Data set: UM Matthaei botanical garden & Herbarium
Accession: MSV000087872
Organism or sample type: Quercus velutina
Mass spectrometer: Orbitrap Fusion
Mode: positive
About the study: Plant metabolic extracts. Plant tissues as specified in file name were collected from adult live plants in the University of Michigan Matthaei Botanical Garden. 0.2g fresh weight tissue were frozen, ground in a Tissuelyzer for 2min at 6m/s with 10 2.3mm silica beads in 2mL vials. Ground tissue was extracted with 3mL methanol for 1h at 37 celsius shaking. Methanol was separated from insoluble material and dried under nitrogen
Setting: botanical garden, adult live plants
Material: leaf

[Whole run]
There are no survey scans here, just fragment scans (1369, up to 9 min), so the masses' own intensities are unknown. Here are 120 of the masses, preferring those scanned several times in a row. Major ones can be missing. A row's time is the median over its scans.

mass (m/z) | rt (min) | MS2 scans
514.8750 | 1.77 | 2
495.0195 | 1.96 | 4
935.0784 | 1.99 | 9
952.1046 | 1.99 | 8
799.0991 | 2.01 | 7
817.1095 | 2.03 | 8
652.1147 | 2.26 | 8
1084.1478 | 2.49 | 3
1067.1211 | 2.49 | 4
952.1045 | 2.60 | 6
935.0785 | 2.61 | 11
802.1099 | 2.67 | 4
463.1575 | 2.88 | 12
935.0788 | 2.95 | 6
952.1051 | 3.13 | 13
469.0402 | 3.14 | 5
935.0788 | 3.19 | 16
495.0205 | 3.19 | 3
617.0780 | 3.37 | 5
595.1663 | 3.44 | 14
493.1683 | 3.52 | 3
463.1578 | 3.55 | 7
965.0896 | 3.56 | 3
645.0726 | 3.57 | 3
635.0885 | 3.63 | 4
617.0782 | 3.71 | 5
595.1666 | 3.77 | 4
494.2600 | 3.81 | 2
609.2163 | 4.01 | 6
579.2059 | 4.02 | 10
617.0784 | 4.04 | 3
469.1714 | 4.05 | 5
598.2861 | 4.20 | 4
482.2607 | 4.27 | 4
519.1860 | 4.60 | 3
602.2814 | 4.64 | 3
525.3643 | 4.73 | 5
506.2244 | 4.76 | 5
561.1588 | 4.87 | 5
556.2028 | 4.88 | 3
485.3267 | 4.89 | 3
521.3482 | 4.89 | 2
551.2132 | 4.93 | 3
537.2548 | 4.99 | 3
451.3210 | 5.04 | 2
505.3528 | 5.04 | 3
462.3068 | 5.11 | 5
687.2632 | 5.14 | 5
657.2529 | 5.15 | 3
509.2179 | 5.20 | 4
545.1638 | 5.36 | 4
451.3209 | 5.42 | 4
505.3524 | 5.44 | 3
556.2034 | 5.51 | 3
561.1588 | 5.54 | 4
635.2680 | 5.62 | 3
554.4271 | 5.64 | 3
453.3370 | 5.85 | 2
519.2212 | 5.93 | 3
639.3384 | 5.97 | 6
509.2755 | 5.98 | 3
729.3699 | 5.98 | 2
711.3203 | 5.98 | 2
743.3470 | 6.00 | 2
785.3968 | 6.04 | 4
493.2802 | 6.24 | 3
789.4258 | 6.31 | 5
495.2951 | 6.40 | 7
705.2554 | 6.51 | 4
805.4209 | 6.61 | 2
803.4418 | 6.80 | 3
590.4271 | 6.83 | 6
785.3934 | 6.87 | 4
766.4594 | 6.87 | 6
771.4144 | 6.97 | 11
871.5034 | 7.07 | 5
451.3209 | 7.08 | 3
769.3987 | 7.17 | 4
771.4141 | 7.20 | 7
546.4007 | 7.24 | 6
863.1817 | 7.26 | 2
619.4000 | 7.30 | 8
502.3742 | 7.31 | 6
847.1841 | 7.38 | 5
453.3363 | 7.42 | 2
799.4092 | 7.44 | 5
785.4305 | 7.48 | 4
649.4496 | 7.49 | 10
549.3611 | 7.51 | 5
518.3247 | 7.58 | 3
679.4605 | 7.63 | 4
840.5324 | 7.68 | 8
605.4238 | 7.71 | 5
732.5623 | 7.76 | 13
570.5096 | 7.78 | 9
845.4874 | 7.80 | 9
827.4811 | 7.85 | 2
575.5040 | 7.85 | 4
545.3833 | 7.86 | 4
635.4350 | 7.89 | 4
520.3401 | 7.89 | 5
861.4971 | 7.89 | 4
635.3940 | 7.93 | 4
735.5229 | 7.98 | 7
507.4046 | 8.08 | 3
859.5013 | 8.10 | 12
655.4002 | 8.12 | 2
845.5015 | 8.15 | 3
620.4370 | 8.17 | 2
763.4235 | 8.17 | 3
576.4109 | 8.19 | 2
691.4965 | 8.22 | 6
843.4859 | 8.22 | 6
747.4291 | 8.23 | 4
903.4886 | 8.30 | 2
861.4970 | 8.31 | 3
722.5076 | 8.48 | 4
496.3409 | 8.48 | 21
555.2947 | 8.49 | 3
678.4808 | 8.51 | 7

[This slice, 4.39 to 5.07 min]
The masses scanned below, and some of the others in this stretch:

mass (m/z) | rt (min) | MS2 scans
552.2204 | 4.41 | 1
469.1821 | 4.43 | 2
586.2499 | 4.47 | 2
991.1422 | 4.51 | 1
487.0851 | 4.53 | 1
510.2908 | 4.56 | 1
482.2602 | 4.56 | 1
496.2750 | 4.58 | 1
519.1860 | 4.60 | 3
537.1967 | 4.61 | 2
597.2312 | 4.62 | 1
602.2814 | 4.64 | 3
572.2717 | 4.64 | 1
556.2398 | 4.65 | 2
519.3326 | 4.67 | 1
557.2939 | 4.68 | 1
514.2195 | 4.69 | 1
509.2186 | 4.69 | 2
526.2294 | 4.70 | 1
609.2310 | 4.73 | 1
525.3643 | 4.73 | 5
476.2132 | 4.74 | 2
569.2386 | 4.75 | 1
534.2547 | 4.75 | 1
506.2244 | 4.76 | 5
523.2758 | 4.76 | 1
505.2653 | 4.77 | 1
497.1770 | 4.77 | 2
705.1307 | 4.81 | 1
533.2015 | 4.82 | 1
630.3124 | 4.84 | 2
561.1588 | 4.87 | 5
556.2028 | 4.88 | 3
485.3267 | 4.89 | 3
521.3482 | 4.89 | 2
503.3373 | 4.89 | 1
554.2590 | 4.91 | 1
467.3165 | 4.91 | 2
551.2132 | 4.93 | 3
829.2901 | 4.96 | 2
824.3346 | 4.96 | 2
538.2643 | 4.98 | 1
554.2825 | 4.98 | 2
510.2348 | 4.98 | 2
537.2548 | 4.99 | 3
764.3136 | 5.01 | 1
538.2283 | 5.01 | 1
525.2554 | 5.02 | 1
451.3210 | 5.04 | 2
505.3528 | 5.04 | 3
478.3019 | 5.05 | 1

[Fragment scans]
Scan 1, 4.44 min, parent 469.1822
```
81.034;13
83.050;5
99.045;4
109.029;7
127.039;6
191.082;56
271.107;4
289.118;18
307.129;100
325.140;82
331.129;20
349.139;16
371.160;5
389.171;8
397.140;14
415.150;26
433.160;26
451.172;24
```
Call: Tentative composition C21H29N2O10+. (p = 0.85).
Fragment ions:
  m/z 451.172 C21H27N2O9+ (loss of H2O)
  m/z 433.160 C21H25N2O8+ (loss of 2 H2O)
  m/z 415.150 C21H23N2O7+ (loss of 3 H2O)
  m/z 397.140 C21H21N2O6+
  m/z 389.171 C20H25N2O6+ (loss of CH4O4)
  m/z 371.160 C20H23N2O5+
  m/z 349.139 C17H21N2O6+
  m/z 331.129 C17H19N2O5+
  m/z 325.140 C15H21N2O6+
  m/z 307.129 C15H19N2O5+
  m/z 289.118 C15H17N2O4+
  m/z 271.107 C15H15N2O3+
  m/z 191.082 C10H11N2O2+
  m/z 127.039 C6H7O3+
  m/z 109.029 C6H5O2+
  m/z 99.045 C5H7O2+
  m/z 83.050 C5H7O+
  m/z 81.034 C5H5O+

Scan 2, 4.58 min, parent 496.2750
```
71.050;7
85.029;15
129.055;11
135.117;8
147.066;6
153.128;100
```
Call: Likely formula C22H38O11 ([M+NH4]+, ion C22H42NO11+). (p = 0.98).
Fragment ions:
  m/z 153.128 C10H17O+
  m/z 147.066 C6H11O4+
  m/z 135.117 C10H15+
  m/z 129.055 C6H9O3+
  m/z 85.029 C4H5O2+
  m/z 71.050 C4H7O+

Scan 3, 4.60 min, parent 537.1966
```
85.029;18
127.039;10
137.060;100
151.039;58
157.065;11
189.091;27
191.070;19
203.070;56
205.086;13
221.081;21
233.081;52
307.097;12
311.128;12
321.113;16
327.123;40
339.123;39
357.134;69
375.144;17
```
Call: The ion is C26H33O12+. (p = 1.00).
Fragment ions:
  m/z 375.144 C20H23O7+
  m/z 357.134 C20H21O6+
  m/z 339.123 C20H19O5+
  m/z 327.123 C19H19O5+
  m/z 311.128 C19H19O4+
  m/z 233.081 C13H13O4+
  m/z 221.081 C12H13O4+
  m/z 205.086 C12H13O3+
  m/z 203.070 C12H11O3+
  m/z 191.070 C11H11O3+
  m/z 189.091 C12H13O2+
  m/z 157.065 C11H9O+
  m/z 151.039 C8H7O3+
  m/z 137.060 C8H9O2+
  m/z 127.039 C6H7O3+
  m/z 85.029 C4H5O2+

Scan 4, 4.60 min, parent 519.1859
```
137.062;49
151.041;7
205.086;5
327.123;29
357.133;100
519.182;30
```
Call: The ion is C26H31O11+. (p = 0.99).
Possible structures for C26H32O12 [M+H-H2O]+ (probability):
  1-Hydroxypinoresinol 1-O-glucoside, COc1cc(C2OCC3(OC4OC(CO)C(O)C(O)C4O)C(c4ccc(O)c(OC)c4)OCC23)ccc1O: 9%
  8-Hydroxypinoresinol 4'-glucoside, COc1cc(C2OCC3C(c4ccc(OC5OC(CO)C(O)C(O)C5O)c(OC)c4)OCC23O)ccc1O: 8%
  other: 83%
Fragment ions:
  m/z 519.182 C26H31O11+ (precursor)
  m/z 357.133 C20H21O6+
  m/z 327.123 C19H19O5+
  m/z 205.086 C12H13O3+

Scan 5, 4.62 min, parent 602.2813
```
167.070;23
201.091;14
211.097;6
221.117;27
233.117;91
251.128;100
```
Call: [M+NH4]+ of C28H40O13; a weak lead is COc1cc(CC(CO)C(COC2OC(CO)C(O)C(O)C2O)Cc2cc(OC)c(O)c(OC)c2)cc(OC)c1O or something close to it. (p = 0.51).
Fragment ions:
  m/z 251.128 C14H19O4+
  m/z 233.117 C14H17O3+
  m/z 221.117 C13H17O3+
  m/z 211.097 C11H15O4+
  m/z 201.091 C13H13O2+
  m/z 167.070 C9H11O3+

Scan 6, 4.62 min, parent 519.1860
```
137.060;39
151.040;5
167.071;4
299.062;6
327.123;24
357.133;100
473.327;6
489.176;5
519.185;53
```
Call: The ion is C26H31O11+. (p = 0.99).
Possible structures for C26H32O12 [M+H-H2O]+ (probability):
  1-Hydroxypinoresinol 1-O-glucoside, COc1cc(C2OCC3(OC4OC(CO)C(O)C(O)C4O)C(c4ccc(O)c(OC)c4)OCC23)ccc1O: 9%
  8-Hydroxypinoresinol 4'-glucoside, COc1cc(C2OCC3C(c4ccc(OC5OC(CO)C(O)C(O)C5O)c(OC)c4)OCC23O)ccc1O: 8%
  other: 83%
Fragment ions:
  m/z 519.185 C26H31O11+ (precursor)
  m/z 489.176 C25H29O10+ (loss of CH2O)
  m/z 357.133 C20H21O6+
  m/z 327.123 C19H19O5+
  m/z 299.062 C9H15O11+
  m/z 167.071 C9H11O3+
  m/z 151.040 C8H7O3+
  m/z 137.060 C8H9O2+

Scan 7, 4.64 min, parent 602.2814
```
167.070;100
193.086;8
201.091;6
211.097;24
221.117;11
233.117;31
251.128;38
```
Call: [M+NH4]+ of C28H40O13; a weak lead is COc1cc(CC(CO)C(COC2OC(CO)C(O)C(O)C2O)Cc2cc(OC)c(O)c(OC)c2)cc(OC)c1O or something close to it. (p = 0.51).
Fragment ions:
  m/z 251.128 C14H19O4+
  m/z 233.117 C14H17O3+
  m/z 221.117 C13H17O3+
  m/z 211.097 C11H15O4+
  m/z 201.091 C13H13O2+
  m/z 193.086 C11H13O3+
  m/z 167.070 C9H11O3+

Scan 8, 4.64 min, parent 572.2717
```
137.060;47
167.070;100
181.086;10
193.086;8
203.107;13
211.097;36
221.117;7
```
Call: Likely formula C27H38O12 ([M+NH4]+, ion C27H42NO12+). (p = 0.99).
Fragment ions:
  m/z 221.117 C13H17O3+
  m/z 211.097 C11H15O4+
  m/z 203.107 C13H15O2+
  m/z 193.086 C11H13O3+
  m/z 181.086 C10H13O3+
  m/z 167.070 C9H11O3+
  m/z 137.060 C8H9O2+

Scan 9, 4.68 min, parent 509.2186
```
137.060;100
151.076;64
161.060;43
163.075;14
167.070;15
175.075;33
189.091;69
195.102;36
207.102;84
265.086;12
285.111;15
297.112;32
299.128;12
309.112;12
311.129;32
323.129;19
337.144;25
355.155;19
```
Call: Likely formula C29H32O8 ([M+H]+, ion C29H33O8+). (p = 0.85).
Fragment ions:
  m/z 355.155 C21H23O5+
  m/z 337.144 C21H21O4+
  m/z 323.129 C20H19O4+
  m/z 311.129 C19H19O4+
  m/z 309.112 C19H17O4+
  m/z 299.128 C18H19O4+
  m/z 297.112 C18H17O4+
  m/z 285.111 C17H17O4+
  m/z 265.086 C17H13O3+
  m/z 207.102 C12H15O3+
  m/z 195.102 C11H15O3+
  m/z 189.091 C12H13O2+
  m/z 175.075 C11H11O2+
  m/z 167.070 C9H11O3+
  m/z 163.075 C10H11O2+
  m/z 161.060 C10H9O2+
  m/z 151.076 C9H11O2+
  m/z 137.060 C8H9O2+

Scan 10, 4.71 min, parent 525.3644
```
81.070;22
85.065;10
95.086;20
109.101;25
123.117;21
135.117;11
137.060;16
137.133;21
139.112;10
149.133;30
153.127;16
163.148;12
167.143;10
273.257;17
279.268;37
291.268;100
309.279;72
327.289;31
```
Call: Likely formula C26H52O10 ([M+H]+, ion C26H53O10+). This scan alone may not settle the call. (p = 0.84).
Fragment ions:
  m/z 327.289 C20H39O3+
  m/z 279.268 C19H35O+
  m/z 167.143 C11H19O+
  m/z 163.148 C12H19+
  m/z 153.127 C10H17O+
  m/z 149.133 C11H17+
  m/z 139.112 C9H15O+
  m/z 137.133 C10H17+
  m/z 137.060 C8H9O2+
  m/z 135.117 C10H15+
  m/z 123.117 C9H15+
  m/z 109.101 C8H13+
  m/z 95.086 C7H11+
  m/z 85.065 C5H9O+
  m/z 81.070 C6H9+

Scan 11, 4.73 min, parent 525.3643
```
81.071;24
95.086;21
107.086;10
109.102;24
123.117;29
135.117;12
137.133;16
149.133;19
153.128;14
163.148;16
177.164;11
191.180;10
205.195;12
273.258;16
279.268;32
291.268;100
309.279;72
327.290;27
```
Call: Likely formula C26H52O10 ([M+H]+, ion C26H53O10+). This scan alone may not settle the call. (p = 0.85).
Fragment ions:
  m/z 327.290 C20H39O3+
  m/z 279.268 C19H35O+
  m/z 273.258 C20H33+
  m/z 205.195 C15H25+
  m/z 191.180 C14H23+
  m/z 177.164 C13H21+
  m/z 163.148 C12H19+
  m/z 153.128 C10H17O+
  m/z 149.133 C11H17+
  m/z 137.133 C10H17+
  m/z 135.117 C10H15+
  m/z 123.117 C9H15+
  m/z 109.102 C8H13+
  m/z 107.086 C8H11+
  m/z 95.086 C7H11+
  m/z 81.071 C6H9+

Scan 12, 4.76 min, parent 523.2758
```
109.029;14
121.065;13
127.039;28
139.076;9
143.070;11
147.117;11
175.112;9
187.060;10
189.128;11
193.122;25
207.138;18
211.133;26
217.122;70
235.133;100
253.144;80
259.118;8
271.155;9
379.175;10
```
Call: Tentative composition C24H43O12+. This ion alone may not settle the call. (p = 0.57).
Fragment ions:
  m/z 271.155 C14H23O5+
  m/z 259.118 C12H19O6+
  m/z 253.144 C14H21O4+
  m/z 235.133 C14H19O3+
  m/z 217.122 C14H17O2+
  m/z 211.133 C12H19O3+
  m/z 207.138 C13H19O2+
  m/z 193.122 C12H17O2+
  m/z 189.128 C13H17O+
  m/z 187.060 C8H11O5+
  m/z 175.112 C12H15O+
  m/z 147.117 C11H15+
  m/z 143.070 C7H11O3+
  m/z 139.076 C8H11O2+
  m/z 127.039 C6H7O3+
  m/z 121.065 C8H9O+
  m/z 109.029 C6H5O2+

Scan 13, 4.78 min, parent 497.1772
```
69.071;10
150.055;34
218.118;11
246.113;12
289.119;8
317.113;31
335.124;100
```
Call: Likely formula C22H28N2O11 ([M+H]+, ion C22H29N2O11+). (p = 0.72).
Fragment ions:
  m/z 335.124 C16H19N2O6+
  m/z 317.113 C16H17N2O5+
  m/z 289.119 C15H17N2O4+
  m/z 246.113 C14H16NO3+
  m/z 218.118 C13H16NO2+
  m/z 150.055 C8H8NO2+
  m/z 69.071 C5H9+

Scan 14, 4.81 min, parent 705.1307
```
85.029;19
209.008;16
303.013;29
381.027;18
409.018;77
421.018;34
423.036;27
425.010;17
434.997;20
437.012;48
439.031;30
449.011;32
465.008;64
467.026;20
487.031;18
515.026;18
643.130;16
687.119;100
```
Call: [M+H]+ of C31H28O19; a weak lead is CCOC(=O)C1(O)C(=O)C2=C3C(=O)OC(C2OCC)C2OC(=O)c4c(c(O)c(O)c(O)c4C31)-c1c(cc(O)c(O)c1O)C(=O)OC(CO)C2O or something close to it. (p = 0.58).
Possible structures for C31H28O19 [M+H]+ (probability):
  CCOC(=O)C1(O)C(=O)C2=C3C(=O)OC(C2OCC)C2OC(=O)c4c(c(O)c(O)c(O)c4C31)-c1c(cc(O)c(O)c1O)C(=O)OC(CO)C2O: 41%
  other: 59%
Fragment ions:
  m/z 687.119 C31H27O18+ (loss of H2O)
  m/z 643.130 C30H27O16+ (loss of CH2O3)
  m/z 439.031 C21H11O11+
  m/z 423.036 C21H11O10+
  m/z 209.008 C9H5O6+
  m/z 85.029 C4H5O2+

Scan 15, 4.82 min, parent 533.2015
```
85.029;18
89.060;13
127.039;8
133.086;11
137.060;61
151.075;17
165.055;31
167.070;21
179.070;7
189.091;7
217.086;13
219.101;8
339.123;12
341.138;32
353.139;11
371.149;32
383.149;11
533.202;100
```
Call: Likely formula C27H32O11 ([M+H]+, ion C27H33O11+). (p = 0.80).
Fragment ions:
  m/z 533.202 C27H33O11+ (precursor)
  m/z 383.149 C22H23O6+
  m/z 371.149 C21H23O6+
  m/z 353.139 C21H21O5+
  m/z 341.138 C20H21O5+
  m/z 339.123 C20H19O5+
  m/z 219.101 C13H15O3+
  m/z 217.086 C13H13O3+
  m/z 189.091 C12H13O2+
  m/z 179.070 C10H11O3+
  m/z 167.070 C9H11O3+
  m/z 165.055 C9H9O3+
  m/z 151.075 C9H11O2+
  m/z 137.060 C8H9O2+
  m/z 133.086 C6H13O3+
  m/z 127.039 C6H7O3+
  m/z 89.060 C4H9O2+
  m/z 85.029 C4H5O2+

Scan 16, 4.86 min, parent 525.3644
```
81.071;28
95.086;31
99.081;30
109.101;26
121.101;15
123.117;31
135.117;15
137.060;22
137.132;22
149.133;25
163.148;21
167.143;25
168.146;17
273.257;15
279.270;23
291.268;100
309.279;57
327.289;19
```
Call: Tentative composition C26H53O10+. This scan alone may not settle the call. (p = 0.72).
Fragment ions:
  m/z 327.289 C20H39O3+
  m/z 279.270 C19H35O+
  m/z 273.257 C20H33+
  m/z 167.143 C11H19O+
  m/z 163.148 C12H19+
  m/z 149.133 C11H17+
  m/z 137.132 C10H17+
  m/z 137.060 C8H9O2+
  m/z 135.117 C10H15+
  m/z 123.117 C9H15+
  m/z 121.101 C9H13+
  m/z 109.101 C8H13+
  m/z 99.081 C6H11O+
  m/z 95.086 C7H11+
  m/z 81.071 C6H9+

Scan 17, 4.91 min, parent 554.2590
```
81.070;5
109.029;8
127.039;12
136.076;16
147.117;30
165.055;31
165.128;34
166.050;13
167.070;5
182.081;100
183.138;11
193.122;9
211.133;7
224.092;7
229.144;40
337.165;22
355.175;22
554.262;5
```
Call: Tentative composition C27H40NO11+. (p = 0.68).
Fragment ions:
  m/z 554.262 C27H40NO11+ (precursor)
  m/z 355.175 C18H27O7+
  m/z 337.165 C18H25O6+
  m/z 229.144 C12H21O4+
  m/z 224.092 C11H14NO4+
  m/z 211.133 C12H19O3+
  m/z 193.122 C12H17O2+
  m/z 183.138 C11H19O2+
  m/z 182.081 C9H12NO3+
  m/z 167.070 C9H11O3+
  m/z 166.050 C8H8NO3+
  m/z 165.128 C11H17O+
  m/z 165.055 C9H9O3+
  m/z 147.117 C11H15+
  m/z 136.076 C8H10NO+
  m/z 127.039 C6H7O3+
  m/z 109.029 C6H5O2+
  m/z 81.070 C6H9+

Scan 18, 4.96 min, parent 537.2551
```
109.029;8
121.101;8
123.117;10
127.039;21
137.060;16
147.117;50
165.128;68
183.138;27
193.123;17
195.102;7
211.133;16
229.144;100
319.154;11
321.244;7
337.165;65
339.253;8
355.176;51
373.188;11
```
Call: Tentative composition C24H41O13+. (p = 0.79).
Fragment ions:
  m/z 373.188 C18H29O8+
  m/z 355.176 C18H27O7+
  m/z 339.253 C20H35O4+
  m/z 321.244 C20H33O3+
  m/z 229.144 C12H21O4+
  m/z 211.133 C12H19O3+
  m/z 195.102 C11H15O3+
  m/z 193.123 C12H17O2+
  m/z 183.138 C11H19O2+
  m/z 165.128 C11H17O+
  m/z 147.117 C11H15+
  m/z 137.060 C8H9O2+
  m/z 127.039 C6H7O3+
  m/z 123.117 C9H15+
  m/z 121.101 C9H13+
  m/z 109.029 C6H5O2+

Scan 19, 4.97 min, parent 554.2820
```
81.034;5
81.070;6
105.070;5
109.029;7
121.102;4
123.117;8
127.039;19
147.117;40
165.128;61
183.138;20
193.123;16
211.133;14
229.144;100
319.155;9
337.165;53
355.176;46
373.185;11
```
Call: Tentative composition C24H44NO13+. This ion alone may not settle the call. (p = 0.65).
Fragment ions:
  m/z 373.185 C18H29O8+
  m/z 229.144 C12H21O4+
  m/z 211.133 C12H19O3+
  m/z 193.123 C12H17O2+
  m/z 183.138 C11H19O2+
  m/z 165.128 C11H17O+
  m/z 147.117 C11H15+
  m/z 127.039 C6H7O3+
  m/z 123.117 C9H15+
  m/z 121.102 C9H13+
  m/z 109.029 C6H5O2+
  m/z 105.070 C8H9+
  m/z 81.070 C6H9+
  m/z 81.034 C5H5O+

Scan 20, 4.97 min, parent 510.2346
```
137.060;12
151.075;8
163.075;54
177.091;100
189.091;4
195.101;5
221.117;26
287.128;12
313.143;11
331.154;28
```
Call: [M+NH4]+ of C25H32O10; a weak lead is COc1cc(C2Oc3c(OC)cc(CCCO)cc3C2COC2OCC(O)C(O)C2O)ccc1O or something close to it. (p = 0.52).
Possible structures for C25H32O10 [M+NH4]+ (probability):
  COc1cc(C2Oc3c(OC)cc(CCCO)cc3C2COC2OCC(O)C(O)C2O)ccc1O: 37%
  COc1cc(C2Oc3c(OC)cc(CCCO)cc3C2COC2OC(CO)C(O)C2O)ccc1O: 3%
  COc1cc(C2Oc3c(OC)cc(CCCOC4OCC(O)C(O)C4O)cc3C2CO)ccc1O (in silico): 3%
  other: 57%
Fragment ions:
  m/z 331.154 C19H23O5+
  m/z 313.143 C19H21O4+
  m/z 287.128 C17H19O4+
  m/z 221.117 C13H17O3+
  m/z 195.101 C11H15O3+
  m/z 189.091 C12H13O2+
  m/z 177.091 C11H13O2+
  m/z 163.075 C10H11O2+
  m/z 151.075 C9H11O2+
  m/z 137.060 C8H9O2+

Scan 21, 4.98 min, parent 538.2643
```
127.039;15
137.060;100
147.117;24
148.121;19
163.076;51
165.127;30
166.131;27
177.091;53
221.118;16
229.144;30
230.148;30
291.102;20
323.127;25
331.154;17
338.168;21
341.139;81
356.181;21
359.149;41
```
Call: By mass alone: 147.117 C11H15+, 127.039 C6H7O3+.

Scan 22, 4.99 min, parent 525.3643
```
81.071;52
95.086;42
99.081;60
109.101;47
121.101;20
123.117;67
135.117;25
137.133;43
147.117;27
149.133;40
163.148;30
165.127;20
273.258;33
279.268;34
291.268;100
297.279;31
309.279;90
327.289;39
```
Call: By mass alone: 163.148 C12H19+, 149.133 C11H17+, 147.117 C11H15+, 137.133 C10H17+, 135.117 C10H15+, 123.117 C9H15+, 121.101 C9H13+, 109.101 C8H13+, 99.081 C6H11O+, 95.086 C7H11+, 81.071 C6H9+. Tentative formulas, best first: C27H49N4O6+ 0.19.

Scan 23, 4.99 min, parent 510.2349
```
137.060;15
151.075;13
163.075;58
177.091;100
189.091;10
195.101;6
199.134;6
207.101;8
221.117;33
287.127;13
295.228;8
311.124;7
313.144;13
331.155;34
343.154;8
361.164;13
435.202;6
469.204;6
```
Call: [M+NH4]+ of C25H32O10; a weak lead is COc1cc(C2Oc3c(OC)cc(CCCO)cc3C2COC2OCC(O)C(O)C2O)ccc1O or something close to it. (p = 0.52).
Possible structures for C25H32O10 [M+NH4]+ (probability):
  COc1cc(C2Oc3c(OC)cc(CCCO)cc3C2COC2OCC(O)C(O)C2O)ccc1O: 37%
  COc1cc(C2Oc3c(OC)cc(CCCO)cc3C2COC2OC(CO)C(O)C2O)ccc1O: 3%
  COc1cc(C2Oc3c(OC)cc(CCCOC4OCC(O)C(O)C4O)cc3C2CO)ccc1O (in silico): 3%
  other: 57%
Fragment ions:
  m/z 435.202 C23H31O8+ (loss of C2H5NO2)
  m/z 361.164 C20H25O6+
  m/z 343.154 C20H23O5+
  m/z 331.155 C19H23O5+
  m/z 313.144 C19H21O4+
  m/z 295.228 C18H31O3+
  m/z 287.127 C17H19O4+
  m/z 221.117 C13H17O3+
  m/z 207.101 C12H15O3+
  m/z 199.134 C11H19O3+
  m/z 195.101 C11H15O3+
  m/z 189.091 C12H13O2+
  m/z 177.091 C11H13O2+
  m/z 163.075 C10H11O2+
  m/z 151.075 C9H11O2+
  m/z 137.060 C8H9O2+

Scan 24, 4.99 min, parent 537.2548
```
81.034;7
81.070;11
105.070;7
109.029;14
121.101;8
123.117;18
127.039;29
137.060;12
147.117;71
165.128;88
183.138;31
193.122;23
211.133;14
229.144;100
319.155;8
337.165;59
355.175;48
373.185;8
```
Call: Tentative composition C24H41O13+. (p = 0.79).
Fragment ions:
  m/z 373.185 C18H29O8+
  m/z 355.175 C18H27O7+
  m/z 229.144 C12H21O4+
  m/z 211.133 C12H19O3+
  m/z 193.122 C12H17O2+
  m/z 183.138 C11H19O2+
  m/z 165.128 C11H17O+
  m/z 147.117 C11H15+
  m/z 137.060 C8H9O2+
  m/z 127.039 C6H7O3+
  m/z 123.117 C9H15+
  m/z 121.101 C9H13+
  m/z 109.029 C6H5O2+
  m/z 105.070 C8H9+
  m/z 81.070 C6H9+
  m/z 81.034 C5H5O+

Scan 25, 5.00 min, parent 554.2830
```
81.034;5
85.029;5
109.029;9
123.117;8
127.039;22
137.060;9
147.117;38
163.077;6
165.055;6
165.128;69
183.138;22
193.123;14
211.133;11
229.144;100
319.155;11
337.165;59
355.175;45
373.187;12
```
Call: By mass alone: 147.117 C11H15+, 123.117 C9H15+, 109.029 C6H5O2+.

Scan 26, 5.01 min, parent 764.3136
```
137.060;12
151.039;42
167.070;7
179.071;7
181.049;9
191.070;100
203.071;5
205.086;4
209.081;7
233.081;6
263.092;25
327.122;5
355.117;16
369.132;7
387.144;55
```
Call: [M+NH4]+ of C37H46O16; a weak lead is COc1cc(C2OC(c3cc(OC)c(OC(CO)C(O)c4ccc(OC5OC(CO)C(O)C(O)C5O)c(OC)c4)c(OC)c3)C3COCC23)ccc1O or something close to it. (p = 0.52). Likely class: Lignan glycosides.
Fragment ions:
  m/z 387.144 C21H23O7+
  m/z 369.132 C21H21O6+
  m/z 355.117 C20H19O6+
  m/z 327.122 C19H19O5+
  m/z 263.092 C14H15O5+
  m/z 233.081 C13H13O4+
  m/z 209.081 C11H13O4+
  m/z 205.086 C12H13O3+
  m/z 203.071 C12H11O3+
  m/z 191.070 C11H11O3+
  m/z 181.049 C9H9O4+
  m/z 179.071 C10H11O3+
  m/z 167.070 C9H11O3+
  m/z 151.039 C8H7O3+
  m/z 137.060 C8H9O2+

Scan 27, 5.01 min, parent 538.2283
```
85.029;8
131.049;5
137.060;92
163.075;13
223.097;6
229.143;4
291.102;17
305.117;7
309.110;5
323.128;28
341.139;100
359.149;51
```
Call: [M+NH4]+ of C26H32O11; a weak lead is Matairesinoside, COc1cc(CC2COC(=O)C2Cc2ccc(OC3OC(CO)C(O)C(O)C3O)c(OC)c2)ccc1O or something close to it. (p = 0.53). Likely class: Lignan glycosides.
Fragment ions:
  m/z 359.149 C20H23O6+
  m/z 341.139 C20H21O5+
  m/z 291.102 C19H15O3+
  m/z 229.143 C12H21O4+
  m/z 223.097 C12H15O4+
  m/z 163.075 C10H11O2+
  m/z 137.060 C8H9O2+
  m/z 131.049 C9H7O+
  m/z 85.029 C4H5O2+

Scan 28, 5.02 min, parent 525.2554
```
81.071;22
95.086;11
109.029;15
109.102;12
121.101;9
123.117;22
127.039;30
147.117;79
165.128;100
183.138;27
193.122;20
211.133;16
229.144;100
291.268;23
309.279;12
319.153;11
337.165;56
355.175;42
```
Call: Likely formula C23H40O13 ([M+H]+, ion C23H41O13+). (p = 0.84).
Fragment ions:
  m/z 291.268 C20H35O+
  m/z 229.144 C12H21O4+
  m/z 211.133 C12H19O3+
  m/z 193.122 C12H17O2+
  m/z 183.138 C11H19O2+
  m/z 165.128 C11H17O+
  m/z 147.117 C11H15+
  m/z 127.039 C6H7O3+
  m/z 123.117 C9H15+
  m/z 121.101 C9H13+
  m/z 109.102 C8H13+
  m/z 109.029 C6H5O2+
  m/z 95.086 C7H11+
  m/z 81.071 C6H9+

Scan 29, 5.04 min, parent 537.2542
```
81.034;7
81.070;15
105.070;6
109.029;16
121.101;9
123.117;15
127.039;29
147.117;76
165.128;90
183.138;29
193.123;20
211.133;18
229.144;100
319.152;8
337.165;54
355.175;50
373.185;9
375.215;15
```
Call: Tentative composition C24H41O13+. (p = 0.79).
Fragment ions:
  m/z 373.185 C18H29O8+
  m/z 355.175 C18H27O7+
  m/z 229.144 C12H21O4+
  m/z 211.133 C12H19O3+
  m/z 193.123 C12H17O2+
  m/z 183.138 C11H19O2+
  m/z 165.128 C11H17O+
  m/z 147.117 C11H15+
  m/z 127.039 C6H7O3+
  m/z 123.117 C9H15+
  m/z 121.101 C9H13+
  m/z 109.029 C6H5O2+
  m/z 105.070 C8H9+
  m/z 81.070 C6H9+
  m/z 81.034 C5H5O+

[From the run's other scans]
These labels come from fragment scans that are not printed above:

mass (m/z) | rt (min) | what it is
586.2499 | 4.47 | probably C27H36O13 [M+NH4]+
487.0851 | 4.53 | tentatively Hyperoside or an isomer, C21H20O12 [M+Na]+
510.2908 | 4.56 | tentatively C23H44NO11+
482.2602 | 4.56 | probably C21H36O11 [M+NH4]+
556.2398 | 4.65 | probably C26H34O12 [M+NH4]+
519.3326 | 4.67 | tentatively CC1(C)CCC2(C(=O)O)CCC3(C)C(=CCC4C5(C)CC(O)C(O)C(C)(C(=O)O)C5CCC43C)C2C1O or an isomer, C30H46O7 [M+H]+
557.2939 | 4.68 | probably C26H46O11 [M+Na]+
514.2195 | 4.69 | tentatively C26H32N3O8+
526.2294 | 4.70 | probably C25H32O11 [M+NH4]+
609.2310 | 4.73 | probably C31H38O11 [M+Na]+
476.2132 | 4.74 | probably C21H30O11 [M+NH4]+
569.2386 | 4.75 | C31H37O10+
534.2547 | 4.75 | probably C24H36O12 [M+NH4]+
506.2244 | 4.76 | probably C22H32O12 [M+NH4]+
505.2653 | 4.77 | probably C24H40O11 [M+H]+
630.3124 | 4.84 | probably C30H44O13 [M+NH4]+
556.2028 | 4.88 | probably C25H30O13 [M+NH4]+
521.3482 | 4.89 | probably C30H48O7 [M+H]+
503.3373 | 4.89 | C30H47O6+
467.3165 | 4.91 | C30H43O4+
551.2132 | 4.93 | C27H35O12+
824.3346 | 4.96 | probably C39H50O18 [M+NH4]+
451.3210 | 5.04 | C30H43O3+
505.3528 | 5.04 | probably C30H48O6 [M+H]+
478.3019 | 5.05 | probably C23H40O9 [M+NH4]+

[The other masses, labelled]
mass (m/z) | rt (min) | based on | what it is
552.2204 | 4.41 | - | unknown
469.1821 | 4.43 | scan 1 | tentatively C21H29N2O10+
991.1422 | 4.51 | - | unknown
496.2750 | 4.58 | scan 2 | probably C22H38O11 [M+NH4]+
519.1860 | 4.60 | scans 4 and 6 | C26H31O11+
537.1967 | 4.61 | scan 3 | C26H33O12+
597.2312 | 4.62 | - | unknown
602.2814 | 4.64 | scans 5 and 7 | tentatively COc1cc(CC(CO)C(COC2OC(CO)C(O)C(O)C2O)Cc2cc(OC)c(O)c(OC)c2)cc(OC)c1O or an isomer, C28H40O13 [M+NH4]+
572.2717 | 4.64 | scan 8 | probably C27H38O12 [M+NH4]+
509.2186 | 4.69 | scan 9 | probably C29H32O8 [M+H]+
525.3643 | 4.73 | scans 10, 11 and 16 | probably C26H52O10 [M+H]+
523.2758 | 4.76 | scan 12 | tentatively C24H43O12+
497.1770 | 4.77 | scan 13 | probably C22H28N2O11 [M+H]+
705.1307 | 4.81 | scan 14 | tentatively CCOC(=O)C1(O)C(=O)C2=C3C(=O)OC(C2OCC)C2OC(=O)c4c(c(O)c(O)c(O)c4C31)-c1c(cc(O)c(O)c1O)C(=O)OC(CO)C2O or an isomer, C31H28O19 [M+H]+
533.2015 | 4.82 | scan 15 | probably C27H32O11 [M+H]+
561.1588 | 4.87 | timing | probably [M+Na]+ of the molecule that gives 556.2028 (C25H30O13)
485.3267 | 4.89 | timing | probably [M+H-2H2O]+ of the molecule that gives 521.3482 (C30H48O7)
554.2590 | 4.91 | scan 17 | tentatively C27H40NO11+
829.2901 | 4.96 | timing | probably [M+Na]+ of the molecule that gives 824.3346 (C39H50O18)
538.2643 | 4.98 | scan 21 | unknown
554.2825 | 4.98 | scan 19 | tentatively C24H44NO13+
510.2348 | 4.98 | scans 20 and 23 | tentatively COc1cc(C2Oc3c(OC)cc(CCCO)cc3C2COC2OCC(O)C(O)C2O)ccc1O or an isomer, C25H32O10 [M+NH4]+
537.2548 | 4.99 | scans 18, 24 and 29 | tentatively C24H41O13+
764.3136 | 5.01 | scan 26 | tentatively COc1cc(C2OC(c3cc(OC)c(OC(CO)C(O)c4ccc(OC5OC(CO)C(O)C(O)C5O)c(OC)c4)c(OC)c3)C3COCC23)ccc1O or an isomer, C37H46O16 [M+NH4]+
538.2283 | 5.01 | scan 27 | tentatively Matairesinoside or an isomer, C26H32O11 [M+NH4]+
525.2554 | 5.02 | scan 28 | probably C23H40O13 [M+H]+

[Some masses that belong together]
- At 4.88 min, 2 masses probably come from one molecule, C25H30O13: 556.2028 [M+NH4]+ and 561.1588 [M+Na]+.
- At 4.89 min, 2 masses probably come from one molecule, C30H48O7: 521.3482 [M+H]+ and 485.3267 [M+H-2H2O]+.
- At 4.96 min, 2 masses probably come from one molecule, C39H50O18: 824.3346 [M+NH4]+ and 829.2901 [M+Na]+.